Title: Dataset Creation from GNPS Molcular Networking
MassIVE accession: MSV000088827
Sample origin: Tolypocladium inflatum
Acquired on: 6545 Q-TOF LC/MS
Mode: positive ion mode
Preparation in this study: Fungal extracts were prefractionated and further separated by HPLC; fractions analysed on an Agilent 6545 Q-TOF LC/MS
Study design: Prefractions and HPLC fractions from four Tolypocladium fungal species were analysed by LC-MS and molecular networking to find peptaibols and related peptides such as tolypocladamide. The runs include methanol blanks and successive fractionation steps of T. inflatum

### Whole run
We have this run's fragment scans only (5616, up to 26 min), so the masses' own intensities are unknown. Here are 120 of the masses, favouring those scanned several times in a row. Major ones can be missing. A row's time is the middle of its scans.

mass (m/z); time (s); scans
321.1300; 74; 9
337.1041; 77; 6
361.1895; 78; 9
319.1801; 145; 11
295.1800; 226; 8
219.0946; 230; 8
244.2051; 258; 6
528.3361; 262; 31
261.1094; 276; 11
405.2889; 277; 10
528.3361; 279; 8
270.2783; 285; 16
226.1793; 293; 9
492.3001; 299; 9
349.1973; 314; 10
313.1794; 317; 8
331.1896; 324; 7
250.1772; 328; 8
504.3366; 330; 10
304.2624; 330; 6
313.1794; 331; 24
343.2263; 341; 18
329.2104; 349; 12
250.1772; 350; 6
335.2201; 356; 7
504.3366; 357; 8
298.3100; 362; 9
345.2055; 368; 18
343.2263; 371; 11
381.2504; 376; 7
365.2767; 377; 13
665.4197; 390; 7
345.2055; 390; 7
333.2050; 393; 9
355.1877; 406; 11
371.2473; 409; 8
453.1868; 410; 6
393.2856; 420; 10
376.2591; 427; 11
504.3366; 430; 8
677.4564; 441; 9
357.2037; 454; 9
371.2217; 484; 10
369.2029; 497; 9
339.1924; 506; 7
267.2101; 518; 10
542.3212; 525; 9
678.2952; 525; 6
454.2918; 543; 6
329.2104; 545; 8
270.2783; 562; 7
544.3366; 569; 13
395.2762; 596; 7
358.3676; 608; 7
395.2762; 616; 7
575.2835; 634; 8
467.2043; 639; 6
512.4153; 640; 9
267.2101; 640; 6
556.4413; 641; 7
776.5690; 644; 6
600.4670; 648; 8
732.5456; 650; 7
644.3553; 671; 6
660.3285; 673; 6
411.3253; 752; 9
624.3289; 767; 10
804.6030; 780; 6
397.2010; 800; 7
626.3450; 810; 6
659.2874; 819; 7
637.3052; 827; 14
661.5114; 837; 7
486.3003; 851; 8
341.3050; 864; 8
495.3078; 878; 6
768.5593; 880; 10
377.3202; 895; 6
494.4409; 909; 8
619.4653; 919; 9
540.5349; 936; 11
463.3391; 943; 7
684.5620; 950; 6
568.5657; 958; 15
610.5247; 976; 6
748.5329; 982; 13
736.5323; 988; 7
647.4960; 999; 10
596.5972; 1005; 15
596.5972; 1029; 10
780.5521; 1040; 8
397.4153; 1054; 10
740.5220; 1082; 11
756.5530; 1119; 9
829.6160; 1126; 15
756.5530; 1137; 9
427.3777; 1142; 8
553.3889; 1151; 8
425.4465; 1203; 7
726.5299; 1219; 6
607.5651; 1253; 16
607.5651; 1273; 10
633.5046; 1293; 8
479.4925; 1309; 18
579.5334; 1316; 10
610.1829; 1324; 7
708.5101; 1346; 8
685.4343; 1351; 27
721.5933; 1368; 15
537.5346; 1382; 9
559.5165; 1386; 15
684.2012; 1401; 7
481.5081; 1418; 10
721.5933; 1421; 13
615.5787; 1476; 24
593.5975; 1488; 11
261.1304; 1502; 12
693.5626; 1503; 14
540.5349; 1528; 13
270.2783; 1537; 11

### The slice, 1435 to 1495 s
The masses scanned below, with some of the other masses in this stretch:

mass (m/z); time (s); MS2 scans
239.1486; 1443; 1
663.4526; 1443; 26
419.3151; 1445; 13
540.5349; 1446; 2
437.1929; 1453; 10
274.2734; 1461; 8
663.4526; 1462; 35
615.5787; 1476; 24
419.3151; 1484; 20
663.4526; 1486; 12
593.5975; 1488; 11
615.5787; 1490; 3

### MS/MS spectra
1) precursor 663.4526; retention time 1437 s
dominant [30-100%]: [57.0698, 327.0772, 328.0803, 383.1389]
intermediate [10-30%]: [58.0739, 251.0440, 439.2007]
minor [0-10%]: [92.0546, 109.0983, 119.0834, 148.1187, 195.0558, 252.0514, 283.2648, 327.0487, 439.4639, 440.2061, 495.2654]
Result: Ion C42H64O4P+, likely [M+H]+ of C42H63O4P; structure open. (p = 0.95). Likely class: Organic phosphoric acids and derivatives.
Possible structures for C42H63O4P [M+H]+ (probability):
- Tris(2,4-di-tert-butylphenyl)phosphate, CC(C)(C)c1ccc(OP(=O)(Oc2ccc(C(C)(C)C)cc2C(C)(C)C)Oc2ccc(C(C)(C)C)cc2C(C)(C)C)c(C(C)(C)C)c1 (27%)
- tris[2-(2,4,4-trimethylpentan-2-yl)phenyl] phosphate, CC(C)(C)CC(C)(C)c1ccccc1OP(=O)(Oc1ccccc1C(C)(C)CC(C)(C)C)Oc1ccccc1C(C)(C)CC(C)(C)C (5%)
- tris[4-(2,4,4-trimethylpentan-2-yl)phenyl] phosphate, CC(C)(C)CC(C)(C)c1ccc(OP(=O)(Oc2ccc(C(C)(C)CC(C)(C)C)cc2)Oc2ccc(C(C)(C)CC(C)(C)C)cc2)cc1 (3%)
- other (65%)
Peak assignments:
- m/z 495.2654 C30H40O4P+
- m/z 327.0772 C18H16O4P+
- m/z 57.0698 C4H9+

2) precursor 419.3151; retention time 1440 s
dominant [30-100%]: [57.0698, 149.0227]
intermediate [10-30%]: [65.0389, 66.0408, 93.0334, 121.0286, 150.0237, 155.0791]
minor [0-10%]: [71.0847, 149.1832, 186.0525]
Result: [M+H]+ of Diisononyl phthalate (C26H42O4); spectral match. CC(C)CCCCCCOC(=O)c1ccccc1C(=O)OCCCCCCC(C)C A positional isomer or stereoisomer could give the same spectrum.
Peak assignments:
- m/z 149.0227 C8H5O3+
- m/z 121.0286 C7H5O2+
- m/z 93.0334 C6H5O+
- m/z 71.0847 C5H11+
- m/z 65.0389 C5H5+
- m/z 57.0698 C4H9+

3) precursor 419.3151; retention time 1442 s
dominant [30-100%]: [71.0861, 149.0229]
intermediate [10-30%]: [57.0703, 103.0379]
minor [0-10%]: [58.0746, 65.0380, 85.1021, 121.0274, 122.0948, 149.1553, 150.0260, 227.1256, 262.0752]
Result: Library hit: Diisononyl phthalate; C26H42O4; [M+H]+; CC(C)CCCCCCOC(=O)c1ccccc1C(=O)OCCCCCCC(C)C. Alternative with the same formula: Maxacalcitol (C=C1C(=CC=C2CCCC3(C)C2CCC3C(C)OCCC(C)(C)O)CC(O)CC1O).
Peak assignments:
- m/z 149.0229 C8H5O3+
- m/z 121.0274 C7H5O2+
- m/z 85.1021 C6H13+
- m/z 71.0861 C5H11+
- m/z 57.0703 C4H9+

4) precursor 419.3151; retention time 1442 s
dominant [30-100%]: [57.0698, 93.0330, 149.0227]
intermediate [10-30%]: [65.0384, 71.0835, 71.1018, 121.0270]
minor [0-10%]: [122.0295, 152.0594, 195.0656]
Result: Level 2: Diisononyl phthalate | C26H42O4 | [M+H]+ | C(=O)(OCCCCCCC(C)C)c1ccccc1C(=O)OCCCCCCC(C)C Regioisomers cannot be ruled out by MS2.
Peak assignments:
- m/z 149.0227 C8H5O3+
- m/z 93.0330 C6H5O+
- m/z 65.0384 C5H5+
- m/z 57.0698 C4H9+

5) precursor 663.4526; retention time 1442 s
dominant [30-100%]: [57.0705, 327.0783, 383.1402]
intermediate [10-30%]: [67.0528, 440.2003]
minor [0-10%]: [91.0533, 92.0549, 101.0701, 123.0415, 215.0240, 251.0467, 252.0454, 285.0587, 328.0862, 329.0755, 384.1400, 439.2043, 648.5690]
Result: Ion C42H64O4P+, likely [M+H]+ of C42H63O4P; structure open. (p = 0.93).
Possible structures for C42H63O4P [M+H]+ (probability):
- Tris(2,4-di-tert-butylphenyl)phosphate, CC(C)(C)c1ccc(OP(=O)(Oc2ccc(C(C)(C)C)cc2C(C)(C)C)Oc2ccc(C(C)(C)C)cc2C(C)(C)C)c(C(C)(C)C)c1 (27%)
- tris[2-(2,4,4-trimethylpentan-2-yl)phenyl] phosphate, CC(C)(C)CC(C)(C)c1ccccc1OP(=O)(Oc1ccccc1C(C)(C)CC(C)(C)C)Oc1ccccc1C(C)(C)CC(C)(C)C (5%)
- tris[4-(2,4,4-trimethylpentan-2-yl)phenyl] phosphate, CC(C)(C)CC(C)(C)c1ccc(OP(=O)(Oc2ccc(C(C)(C)CC(C)(C)C)cc2)Oc2ccc(C(C)(C)CC(C)(C)C)cc2)cc1 (3%)
- other (65%)
Peak assignments:
- m/z 383.1402 C22H24O4P+
- m/z 327.0783 C18H16O4P+
- m/z 251.0467 C12H12O4P+
- m/z 91.0533 C7H7+
- m/z 57.0705 C4H9+

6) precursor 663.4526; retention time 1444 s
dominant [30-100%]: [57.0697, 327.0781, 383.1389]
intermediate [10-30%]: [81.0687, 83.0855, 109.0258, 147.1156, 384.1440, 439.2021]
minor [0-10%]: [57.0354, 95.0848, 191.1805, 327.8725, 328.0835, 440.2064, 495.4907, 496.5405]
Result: Ion C42H64O4P+, likely [M+H]+ of C42H63O4P; structure open. (p = 0.94).
Possible structures for C42H63O4P [M+H]+ (probability):
- Tris(2,4-di-tert-butylphenyl)phosphate, CC(C)(C)c1ccc(OP(=O)(Oc2ccc(C(C)(C)C)cc2C(C)(C)C)Oc2ccc(C(C)(C)C)cc2C(C)(C)C)c(C(C)(C)C)c1 (27%)
- tris[2-(2,4,4-trimethylpentan-2-yl)phenyl] phosphate, CC(C)(C)CC(C)(C)c1ccccc1OP(=O)(Oc1ccccc1C(C)(C)CC(C)(C)C)Oc1ccccc1C(C)(C)CC(C)(C)C (5%)
- tris[4-(2,4,4-trimethylpentan-2-yl)phenyl] phosphate, CC(C)(C)CC(C)(C)c1ccc(OP(=O)(Oc2ccc(C(C)(C)CC(C)(C)C)cc2)Oc2ccc(C(C)(C)CC(C)(C)C)cc2)cc1 (3%)
- other (65%)
Peak assignments:
- m/z 439.2021 C26H32O4P+
- m/z 327.0781 C18H16O4P+
- m/z 95.0848 C7H11+
- m/z 83.0855 C6H11+
- m/z 57.0697 C4H9+

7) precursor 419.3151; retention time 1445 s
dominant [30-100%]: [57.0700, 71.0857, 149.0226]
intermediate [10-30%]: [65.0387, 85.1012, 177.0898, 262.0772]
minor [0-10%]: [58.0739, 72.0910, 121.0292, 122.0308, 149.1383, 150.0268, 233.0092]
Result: C26H42O4, seen as [M+H]+. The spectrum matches Diisononyl phthalate, CC(C)CCCCCCOC(=O)c1ccccc1C(=O)OCCCCCCC(C)C (MSI level 2). A positional isomer or stereoisomer could give the same spectrum.
Peak assignments:
- m/z 149.0226 C8H5O3+
- m/z 85.1012 C6H13+
- m/z 71.0857 C5H11+
- m/z 65.0387 C5H5+
- m/z 57.0700 C4H9+

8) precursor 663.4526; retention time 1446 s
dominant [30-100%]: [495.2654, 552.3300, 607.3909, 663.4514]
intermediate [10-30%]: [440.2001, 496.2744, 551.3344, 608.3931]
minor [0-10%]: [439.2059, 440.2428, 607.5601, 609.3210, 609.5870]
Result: [M+H]+, C42H63O4P, CC(C)(C)c1ccc(OP(=O)(Oc2ccc(C(C)(C)C)cc2C(C)(C)C)Oc2ccc(C(C)(C)C)cc2C(C)(C)C)c(C(C)(C)C)c1, Tris(2,4-di-tert-butylphenyl)phosphate [level 2].
Peak assignments:
- m/z 663.4514 C42H64O4P+ precursor
- m/z 607.3909 C38H56O4P+
- m/z 496.2744 C30H41O4P+•
- m/z 495.2654 C30H40O4P+

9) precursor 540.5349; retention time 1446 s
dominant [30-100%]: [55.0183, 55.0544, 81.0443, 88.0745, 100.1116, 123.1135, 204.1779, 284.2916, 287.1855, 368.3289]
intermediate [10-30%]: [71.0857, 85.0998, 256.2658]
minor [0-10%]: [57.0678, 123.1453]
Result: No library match. No formula scored well. By mass alone: 100.1116 C6H14N+, 81.0443 C4H5N2+, 71.0857 C5H11+, 55.0544 C4H7+.

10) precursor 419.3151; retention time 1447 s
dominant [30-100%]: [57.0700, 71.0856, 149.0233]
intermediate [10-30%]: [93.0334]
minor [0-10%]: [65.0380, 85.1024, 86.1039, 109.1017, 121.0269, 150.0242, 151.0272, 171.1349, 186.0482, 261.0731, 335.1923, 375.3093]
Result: Level 2: Diisononyl phthalate | C26H42O4 | [M+H]+ | C(=O)(OCCCCCCC(C)C)c1ccccc1C(=O)OCCCCCCC(C)C No standard was run, so an isomer is possible.
Peak assignments:
- m/z 149.0233 C8H5O3+
- m/z 93.0334 C6H5O+
- m/z 71.0856 C5H11+
- m/z 57.0700 C4H9+

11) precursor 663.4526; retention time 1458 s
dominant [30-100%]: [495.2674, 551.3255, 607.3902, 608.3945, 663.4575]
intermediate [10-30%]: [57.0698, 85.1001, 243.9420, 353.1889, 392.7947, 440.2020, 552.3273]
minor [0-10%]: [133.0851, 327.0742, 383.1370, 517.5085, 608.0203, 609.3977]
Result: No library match. No formula scored well. Losses from the precursor: C4H8 to 607.3902. By mass alone: 57.0698 C4H9+.

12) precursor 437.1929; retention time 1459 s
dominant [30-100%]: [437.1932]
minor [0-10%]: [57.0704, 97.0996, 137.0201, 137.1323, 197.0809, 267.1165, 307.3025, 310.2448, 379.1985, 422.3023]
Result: Best ion formula, uncertain: C24H30NaO6+. This scan alone may not settle the call. (p = 0.83).
Peak assignments:
- m/z 437.1932 C24H30NaO6+ precursor
- m/z 267.1165 C21H15+
- m/z 197.0809 C10H13O4+
- m/z 137.1323 C10H17+
- m/z 137.0201 C5H6NaO3+
- m/z 57.0704 C4H9+

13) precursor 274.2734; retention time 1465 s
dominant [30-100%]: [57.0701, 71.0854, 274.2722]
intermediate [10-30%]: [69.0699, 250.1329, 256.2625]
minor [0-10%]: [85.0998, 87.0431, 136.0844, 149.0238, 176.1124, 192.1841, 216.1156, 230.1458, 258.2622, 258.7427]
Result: Ion C16H36NO2+, likely [M+H]+ of C16H35NO2; structure open. (p = 0.81).
Peak assignments:
- m/z 274.2722 C16H36NO2+ precursor
- m/z 256.2625 C16H34NO+
- m/z 87.0431 C4H7O2+
- m/z 71.0854 C5H11+
- m/z 69.0699 C5H9+
- m/z 57.0701 C4H9+

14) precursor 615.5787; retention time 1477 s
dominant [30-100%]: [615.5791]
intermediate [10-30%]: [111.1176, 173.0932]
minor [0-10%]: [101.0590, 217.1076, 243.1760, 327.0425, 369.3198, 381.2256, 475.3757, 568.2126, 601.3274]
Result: [M+Na]+ of C38H76N2O2; probably CCCCCCCCCCCCCCCCCC(=O)NCCNC(=O)CCCCCCCCCCCCCCCCC or a near isomer. This ion alone may not settle the call. (p = 0.70).
Peak assignments:
- m/z 615.5791 C38H76N2NaO2+ precursor
- m/z 111.1176 C8H15+
- m/z 101.0590 C5H9O2+

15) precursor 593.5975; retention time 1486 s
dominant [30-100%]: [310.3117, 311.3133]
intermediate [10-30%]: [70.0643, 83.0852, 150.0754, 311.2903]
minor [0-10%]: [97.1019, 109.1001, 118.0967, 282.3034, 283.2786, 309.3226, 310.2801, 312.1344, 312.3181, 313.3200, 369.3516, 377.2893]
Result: Best ion formula, uncertain: C38H77N2O2+. This scan alone may not settle the call.

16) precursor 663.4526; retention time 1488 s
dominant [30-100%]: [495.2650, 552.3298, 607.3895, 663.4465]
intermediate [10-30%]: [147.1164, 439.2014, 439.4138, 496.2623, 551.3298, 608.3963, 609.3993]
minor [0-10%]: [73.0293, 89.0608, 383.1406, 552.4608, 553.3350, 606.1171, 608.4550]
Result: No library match. No formula scored well. Losses from the precursor: C4H8 to 607.3895. By mass alone: 147.1164 C11H15+.

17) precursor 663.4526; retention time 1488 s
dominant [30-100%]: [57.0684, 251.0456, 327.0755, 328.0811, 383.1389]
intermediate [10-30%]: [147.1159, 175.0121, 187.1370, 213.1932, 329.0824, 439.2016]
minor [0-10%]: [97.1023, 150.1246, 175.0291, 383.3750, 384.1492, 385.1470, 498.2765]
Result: Ion formula C42H64O4P+; adduct and structure open. This scan alone may not settle the call.

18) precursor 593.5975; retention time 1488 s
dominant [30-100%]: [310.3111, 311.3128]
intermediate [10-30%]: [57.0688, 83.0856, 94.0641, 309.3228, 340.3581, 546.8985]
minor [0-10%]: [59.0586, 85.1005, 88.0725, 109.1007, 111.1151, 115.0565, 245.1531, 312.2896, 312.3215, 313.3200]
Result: Best ion formula, uncertain: C38H77N2O2+. This scan alone may not settle the call.

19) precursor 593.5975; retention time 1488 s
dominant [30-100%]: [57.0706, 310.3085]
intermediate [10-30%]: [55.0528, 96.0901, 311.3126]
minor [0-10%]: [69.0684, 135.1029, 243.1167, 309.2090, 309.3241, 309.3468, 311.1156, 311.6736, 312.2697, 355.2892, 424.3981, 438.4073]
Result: Best ion formula, uncertain: C38H77N2O2+. This scan alone may not settle the call.

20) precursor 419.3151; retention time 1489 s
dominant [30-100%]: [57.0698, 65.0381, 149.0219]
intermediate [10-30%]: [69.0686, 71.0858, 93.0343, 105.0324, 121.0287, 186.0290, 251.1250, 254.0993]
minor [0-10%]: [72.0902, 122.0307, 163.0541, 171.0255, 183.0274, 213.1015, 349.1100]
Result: Ion C26H43O4+, likely [M+H]+ of C26H42O4; structure open. (p = 0.91). Likely class: Benzene and substituted derivatives. This scan alone may not settle the call.
Possible structures for C26H42O4 [M+H]+ (probability):
- Diisononyl phthalate, CC(C)CCCCCCOC(=O)c1ccccc1C(=O)OCCCCCCC(C)C (16%)
- Octyl decyl phthalate, CCCCCCCCCCOC(=O)c1ccccc1C(=O)OCCCCCCCC (4%)
- 2-(16-methylheptadecoxycarbonyl)benzoic acid, CC(C)CCCCCCCCCCCCCCCOC(=O)c1ccccc1C(=O)O (4%)
- other (76%)
Peak assignments:
- m/z 121.0287 C7H5O2+
- m/z 105.0324 C7H5O+
- m/z 93.0343 C6H5O+
- m/z 71.0858 C5H11+
- m/z 65.0381 C5H5+
- m/z 57.0698 C4H9+

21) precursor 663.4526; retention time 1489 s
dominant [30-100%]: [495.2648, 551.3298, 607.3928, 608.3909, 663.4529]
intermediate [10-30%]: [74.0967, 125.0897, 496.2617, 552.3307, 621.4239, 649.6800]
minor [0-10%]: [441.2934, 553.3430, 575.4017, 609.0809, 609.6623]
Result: Ion formula C42H64O4P+; adduct and structure open. This scan alone may not settle the call.

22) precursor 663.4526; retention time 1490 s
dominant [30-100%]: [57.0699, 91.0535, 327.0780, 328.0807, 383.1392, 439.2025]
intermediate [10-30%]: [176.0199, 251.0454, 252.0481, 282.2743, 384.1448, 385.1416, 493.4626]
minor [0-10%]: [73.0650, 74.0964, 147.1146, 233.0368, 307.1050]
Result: Ion C42H64O4P+, likely [M+H]+ of C42H63O4P; structure open. (p = 0.94).
Possible structures for C42H63O4P [M+H]+ (probability):
- Tris(2,4-di-tert-butylphenyl)phosphate, CC(C)(C)c1ccc(OP(=O)(Oc2ccc(C(C)(C)C)cc2C(C)(C)C)Oc2ccc(C(C)(C)C)cc2C(C)(C)C)c(C(C)(C)C)c1 (46%)
- tris[2-(2,4,4-trimethylpentan-2-yl)phenyl] phosphate, CC(C)(C)CC(C)(C)c1ccccc1OP(=O)(Oc1ccccc1C(C)(C)CC(C)(C)C)Oc1ccccc1C(C)(C)CC(C)(C)C (5%)
- other (49%)
Peak assignments:
- m/z 439.2025 C26H32O4P+
- m/z 383.1392 C22H24O4P+
- m/z 327.0780 C18H16O4P+
- m/z 233.0368 C12H10O3P+
- m/z 91.0535 C7H7+
- m/z 73.0650 C4H9O+
- m/z 57.0699 C4H9+

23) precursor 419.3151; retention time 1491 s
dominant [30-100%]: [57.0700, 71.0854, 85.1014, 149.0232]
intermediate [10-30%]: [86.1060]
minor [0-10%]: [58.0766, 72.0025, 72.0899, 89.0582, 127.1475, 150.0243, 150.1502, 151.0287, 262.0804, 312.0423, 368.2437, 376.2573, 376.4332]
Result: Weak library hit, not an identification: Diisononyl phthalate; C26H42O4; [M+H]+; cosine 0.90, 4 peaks. Candidate ion formulas, none certain: C26H43O4+, score 0.90. If right, neutral C26H42O4, [M+H]+. Under C26H43O4+: peaks explained: 149.0232 C8H5O3+, 127.1475 C9H19+, 85.1014 C6H13+, 71.0854 C5H11+, 57.0700 C4H9+.

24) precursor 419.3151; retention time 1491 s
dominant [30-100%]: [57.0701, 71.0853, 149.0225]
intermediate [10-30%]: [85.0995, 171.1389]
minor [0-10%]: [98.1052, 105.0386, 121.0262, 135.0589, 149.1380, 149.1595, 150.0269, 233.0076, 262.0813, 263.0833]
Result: Ion C26H43O4+, likely [M+H]+ of C26H42O4; structure open. (p = 0.85). Likely class: Benzene and substituted derivatives. This scan alone may not settle the call.
Possible structures for C26H42O4 [M+H]+ (probability):
- Diisononyl phthalate, CC(C)CCCCCCOC(=O)c1ccccc1C(=O)OCCCCCCC(C)C (13%)
- Octyl decyl phthalate, CCCCCCCCCCOC(=O)c1ccccc1C(=O)OCCCCCCCC (5%)
- CC(C)CCCCCCCOC(=O)c1ccccc1C(=O)OCCCCCC(C)C (4%)
- 2-O-(8-methylnonyl) 1-O-octyl benzene-1,2-dicarboxylate, CCCCCCCCOC(=O)c1ccccc1C(=O)OCCCCCCCC(C)C (3%)
- Dinonyl phthalate, CCCCCCCCCOC(=O)c1ccccc1C(=O)OCCCCCCCCC (3%)
- other (72%)
Peak assignments:
- m/z 149.0225 C8H5O3+
- m/z 71.0853 C5H11+
- m/z 57.0701 C4H9+

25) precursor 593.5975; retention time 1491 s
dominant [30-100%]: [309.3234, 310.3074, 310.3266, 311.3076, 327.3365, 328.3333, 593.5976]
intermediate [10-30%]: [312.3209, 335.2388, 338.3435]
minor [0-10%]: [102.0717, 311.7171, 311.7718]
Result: Ion C38H77N2O2+, likely [M+H]+ of C38H76N2O2; structure open.

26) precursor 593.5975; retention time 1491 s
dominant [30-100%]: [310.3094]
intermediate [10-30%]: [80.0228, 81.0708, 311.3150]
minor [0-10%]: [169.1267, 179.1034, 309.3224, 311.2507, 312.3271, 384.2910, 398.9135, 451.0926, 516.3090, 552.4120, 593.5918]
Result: Tentatively CCCCCCCCCCCCCCCCCC(=O)NCCNC(=O)CCCCCCCCCCCCCCCCC or a related isomer (C38H76N2O2, [M+H]+). This scan alone may not settle the call. (p = 0.66).
Peak assignments:
- m/z 593.5918 C38H77N2O2+ precursor
- m/z 310.3094 C20H40NO+
- m/z 81.0708 C6H9+

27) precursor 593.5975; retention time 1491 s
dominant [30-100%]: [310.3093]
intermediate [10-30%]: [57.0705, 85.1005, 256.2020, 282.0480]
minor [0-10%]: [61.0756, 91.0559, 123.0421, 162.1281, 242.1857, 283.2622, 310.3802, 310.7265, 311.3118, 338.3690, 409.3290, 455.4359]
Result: [M+H]+ of C38H76N2O2; probably CCCCCCCCCCCCCCCCCC(=O)NCCNC(=O)CCCCCCCCCCCCCCCCC or a near isomer. (p = 0.72).
Peak assignments:
- m/z 310.3093 C20H40NO+
- m/z 283.2622 C18H35O2+
- m/z 162.1281 C11H16N+
- m/z 85.1005 C6H13+
- m/z 61.0756 C2H9N2+
- m/z 57.0705 C4H9+

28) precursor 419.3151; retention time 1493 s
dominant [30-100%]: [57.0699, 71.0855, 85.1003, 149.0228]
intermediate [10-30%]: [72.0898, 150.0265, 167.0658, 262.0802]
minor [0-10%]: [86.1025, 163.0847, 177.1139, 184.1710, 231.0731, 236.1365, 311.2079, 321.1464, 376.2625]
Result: Ion C26H43O4+, likely [M+H]+ of C26H42O4; structure open. This scan alone may not settle the call. (p = 0.84).
Possible structures for C26H42O4 [M+H]+ (probability):
- Diisononyl phthalate, CC(C)CCCCCCOC(=O)c1ccccc1C(=O)OCCCCCCC(C)C (17%)
- Octyl decyl phthalate, CCCCCCCCCCOC(=O)c1ccccc1C(=O)OCCCCCCCC (6%)
- bis(3-ethylheptan-2-yl) benzene-1,2-dicarboxylate, CCCCC(CC)C(C)OC(=O)c1ccccc1C(=O)OC(C)C(CC)CCCC (4%)
- CC(C)CCCCCCCOC(=O)c1ccccc1C(=O)OCCCCCC(C)C (3%)
- Dinonyl phthalate, CCCCCCCCCOC(=O)c1ccccc1C(=O)OCCCCCCCCC (3%)
- other (67%)
Peak assignments:
- m/z 149.0228 C8H5O3+
- m/z 85.1003 C6H13+
- m/z 71.0855 C5H11+
- m/z 57.0699 C4H9+

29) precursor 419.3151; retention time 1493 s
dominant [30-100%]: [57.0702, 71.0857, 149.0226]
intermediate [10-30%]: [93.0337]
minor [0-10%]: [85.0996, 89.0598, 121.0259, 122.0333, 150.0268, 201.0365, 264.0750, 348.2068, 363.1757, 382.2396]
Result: Diisononyl phthalate, C26H42O4, [M+H]+, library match (level 2). SMILES C(CCCCCC(C)C)OC(=O)c1ccccc1C(=O)OCCCCCCC(C)C Stereochemistry is not determined.
Peak assignments:
- m/z 149.0226 C8H5O3+
- m/z 93.0337 C6H5O+
- m/z 71.0857 C5H11+
- m/z 57.0702 C4H9+

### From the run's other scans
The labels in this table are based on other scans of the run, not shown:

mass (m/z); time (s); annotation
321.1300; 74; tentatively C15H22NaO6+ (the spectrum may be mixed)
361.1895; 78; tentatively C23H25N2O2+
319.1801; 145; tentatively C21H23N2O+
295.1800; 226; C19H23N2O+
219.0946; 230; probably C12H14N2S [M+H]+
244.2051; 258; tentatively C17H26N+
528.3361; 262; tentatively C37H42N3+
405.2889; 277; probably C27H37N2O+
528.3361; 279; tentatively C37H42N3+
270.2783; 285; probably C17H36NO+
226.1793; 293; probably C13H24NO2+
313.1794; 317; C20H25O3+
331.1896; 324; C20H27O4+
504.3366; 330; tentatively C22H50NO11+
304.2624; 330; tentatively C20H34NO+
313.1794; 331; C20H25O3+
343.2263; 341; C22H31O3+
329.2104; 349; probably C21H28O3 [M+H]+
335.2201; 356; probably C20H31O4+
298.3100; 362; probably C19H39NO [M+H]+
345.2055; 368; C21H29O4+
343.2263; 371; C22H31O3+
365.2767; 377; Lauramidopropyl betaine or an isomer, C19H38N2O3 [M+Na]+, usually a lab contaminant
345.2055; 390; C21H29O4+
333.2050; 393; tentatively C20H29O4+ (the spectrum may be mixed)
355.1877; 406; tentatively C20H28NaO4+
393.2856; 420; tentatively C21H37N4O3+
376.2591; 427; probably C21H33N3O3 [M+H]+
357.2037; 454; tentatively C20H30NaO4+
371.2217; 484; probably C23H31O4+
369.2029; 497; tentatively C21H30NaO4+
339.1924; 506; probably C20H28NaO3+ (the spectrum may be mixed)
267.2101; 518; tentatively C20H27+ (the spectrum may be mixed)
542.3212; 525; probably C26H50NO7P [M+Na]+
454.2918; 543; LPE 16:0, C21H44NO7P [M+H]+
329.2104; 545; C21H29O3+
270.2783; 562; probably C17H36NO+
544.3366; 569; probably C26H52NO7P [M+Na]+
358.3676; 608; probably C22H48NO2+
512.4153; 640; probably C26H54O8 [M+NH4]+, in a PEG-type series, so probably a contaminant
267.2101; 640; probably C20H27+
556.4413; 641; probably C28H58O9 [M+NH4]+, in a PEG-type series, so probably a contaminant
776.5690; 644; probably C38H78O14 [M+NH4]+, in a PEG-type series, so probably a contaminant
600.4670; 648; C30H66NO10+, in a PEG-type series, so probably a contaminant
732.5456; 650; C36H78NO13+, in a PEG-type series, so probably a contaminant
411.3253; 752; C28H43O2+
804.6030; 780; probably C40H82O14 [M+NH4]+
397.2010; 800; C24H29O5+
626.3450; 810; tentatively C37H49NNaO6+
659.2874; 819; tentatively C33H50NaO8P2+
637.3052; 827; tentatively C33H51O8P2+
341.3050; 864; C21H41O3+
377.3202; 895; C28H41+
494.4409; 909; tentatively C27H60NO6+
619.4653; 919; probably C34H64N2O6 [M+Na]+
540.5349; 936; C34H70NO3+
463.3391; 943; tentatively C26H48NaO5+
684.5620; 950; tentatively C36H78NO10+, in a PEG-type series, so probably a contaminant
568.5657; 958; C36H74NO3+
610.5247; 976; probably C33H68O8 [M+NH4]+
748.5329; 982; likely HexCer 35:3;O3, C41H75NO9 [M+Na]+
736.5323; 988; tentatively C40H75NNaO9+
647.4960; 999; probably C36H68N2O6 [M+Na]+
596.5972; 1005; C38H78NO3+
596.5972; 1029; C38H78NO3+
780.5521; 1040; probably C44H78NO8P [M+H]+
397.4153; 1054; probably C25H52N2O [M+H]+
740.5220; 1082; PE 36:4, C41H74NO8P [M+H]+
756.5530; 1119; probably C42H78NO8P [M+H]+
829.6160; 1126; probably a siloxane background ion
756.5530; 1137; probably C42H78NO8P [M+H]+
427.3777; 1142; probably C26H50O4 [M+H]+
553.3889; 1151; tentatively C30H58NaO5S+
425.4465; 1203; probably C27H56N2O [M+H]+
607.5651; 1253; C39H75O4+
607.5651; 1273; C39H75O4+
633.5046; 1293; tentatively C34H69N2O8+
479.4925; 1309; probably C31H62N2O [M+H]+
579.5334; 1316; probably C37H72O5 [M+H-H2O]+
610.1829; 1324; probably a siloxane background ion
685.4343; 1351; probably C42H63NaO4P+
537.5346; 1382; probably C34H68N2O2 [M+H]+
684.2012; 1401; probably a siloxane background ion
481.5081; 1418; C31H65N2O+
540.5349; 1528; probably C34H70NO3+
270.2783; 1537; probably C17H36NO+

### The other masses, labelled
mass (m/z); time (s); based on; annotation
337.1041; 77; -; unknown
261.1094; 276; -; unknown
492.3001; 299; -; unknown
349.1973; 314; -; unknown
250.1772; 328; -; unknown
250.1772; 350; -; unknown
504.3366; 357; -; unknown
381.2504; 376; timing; probably [M+K]+ of the molecule that gives 365.2767 (Lauramidopropyl betaine or an isomer), usually a lab contaminant
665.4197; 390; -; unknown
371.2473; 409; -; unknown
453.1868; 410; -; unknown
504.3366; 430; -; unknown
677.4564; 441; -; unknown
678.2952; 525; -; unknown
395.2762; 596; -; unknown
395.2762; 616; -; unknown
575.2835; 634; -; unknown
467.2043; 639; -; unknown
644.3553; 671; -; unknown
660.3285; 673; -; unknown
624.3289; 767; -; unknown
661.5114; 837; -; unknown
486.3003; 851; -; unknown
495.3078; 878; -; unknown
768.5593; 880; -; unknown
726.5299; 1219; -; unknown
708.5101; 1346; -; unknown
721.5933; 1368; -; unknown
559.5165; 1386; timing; probably [M+Na]+ of the molecule that gives 537.5346 (C34H68N2O2)
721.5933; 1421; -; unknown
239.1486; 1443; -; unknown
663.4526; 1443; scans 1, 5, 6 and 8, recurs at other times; putatively Tris(2,4-di-tert-butylphenyl)phosphate, C42H63O4P [M+H]+, usually a lab contaminant (perhaps background, or a peak's tail)
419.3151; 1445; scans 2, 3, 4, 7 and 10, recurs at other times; putatively Diisononyl phthalate or an isomer, C26H42O4 [M+H]+, usually a lab contaminant (perhaps background, or a peak's tail)
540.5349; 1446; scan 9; unknown
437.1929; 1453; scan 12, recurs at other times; tentatively C24H30NaO6+ (perhaps background, or a peak's tail)
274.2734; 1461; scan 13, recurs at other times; probably C16H35NO2 [M+H]+ (perhaps background, or a peak's tail)
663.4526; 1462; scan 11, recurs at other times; unknown (perhaps background, or a peak's tail)
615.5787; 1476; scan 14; likely CCCCCCCCCCCCCCCCCC(=O)NCCNC(=O)CCCCCCCCCCCCCCCCC or an isomer, C38H76N2O2 [M+Na]+, usually a lab contaminant
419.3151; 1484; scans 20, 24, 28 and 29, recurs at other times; putatively Diisononyl phthalate or an isomer, C26H42O4 [M+H]+, usually a lab contaminant (perhaps background, or a peak's tail)
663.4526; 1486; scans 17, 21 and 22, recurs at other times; probably C42H63O4P [M+H]+ (perhaps background, or a peak's tail)
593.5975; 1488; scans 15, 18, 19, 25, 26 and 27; likely CCCCCCCCCCCCCCCCCC(=O)NCCNC(=O)CCCCCCCCCCCCCCCCC or an isomer, C38H76N2O2 [M+H]+, usually a lab contaminant
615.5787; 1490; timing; probably [M+Na]+ of the molecule that gives 593.5975 (C38H76N2O2), usually a lab contaminant
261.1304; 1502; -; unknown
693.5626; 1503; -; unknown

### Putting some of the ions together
- At 377 s, 2 masses probably come from one molecule, Lauramidopropyl betaine or an isomer (C19H38N2O3), usually a lab contaminant: 365.2767 [M+Na]+ and 381.2504 [M+K]+.
- At 1382 s, 2 masses probably come from one molecule, C34H68N2O2: 537.5346 [M+H]+ and 559.5165 [M+Na]+.
- At 1488 s, 2 masses probably come from one molecule, likely CCCCCCCCCCCCCCCCCC(=O)NCCNC(=O)CCCCCCCCCCCCCCCCC or an isomer (C38H76N2O2), usually a lab contaminant: 593.5975 [M+H]+ and 615.5787 [M+Na]+.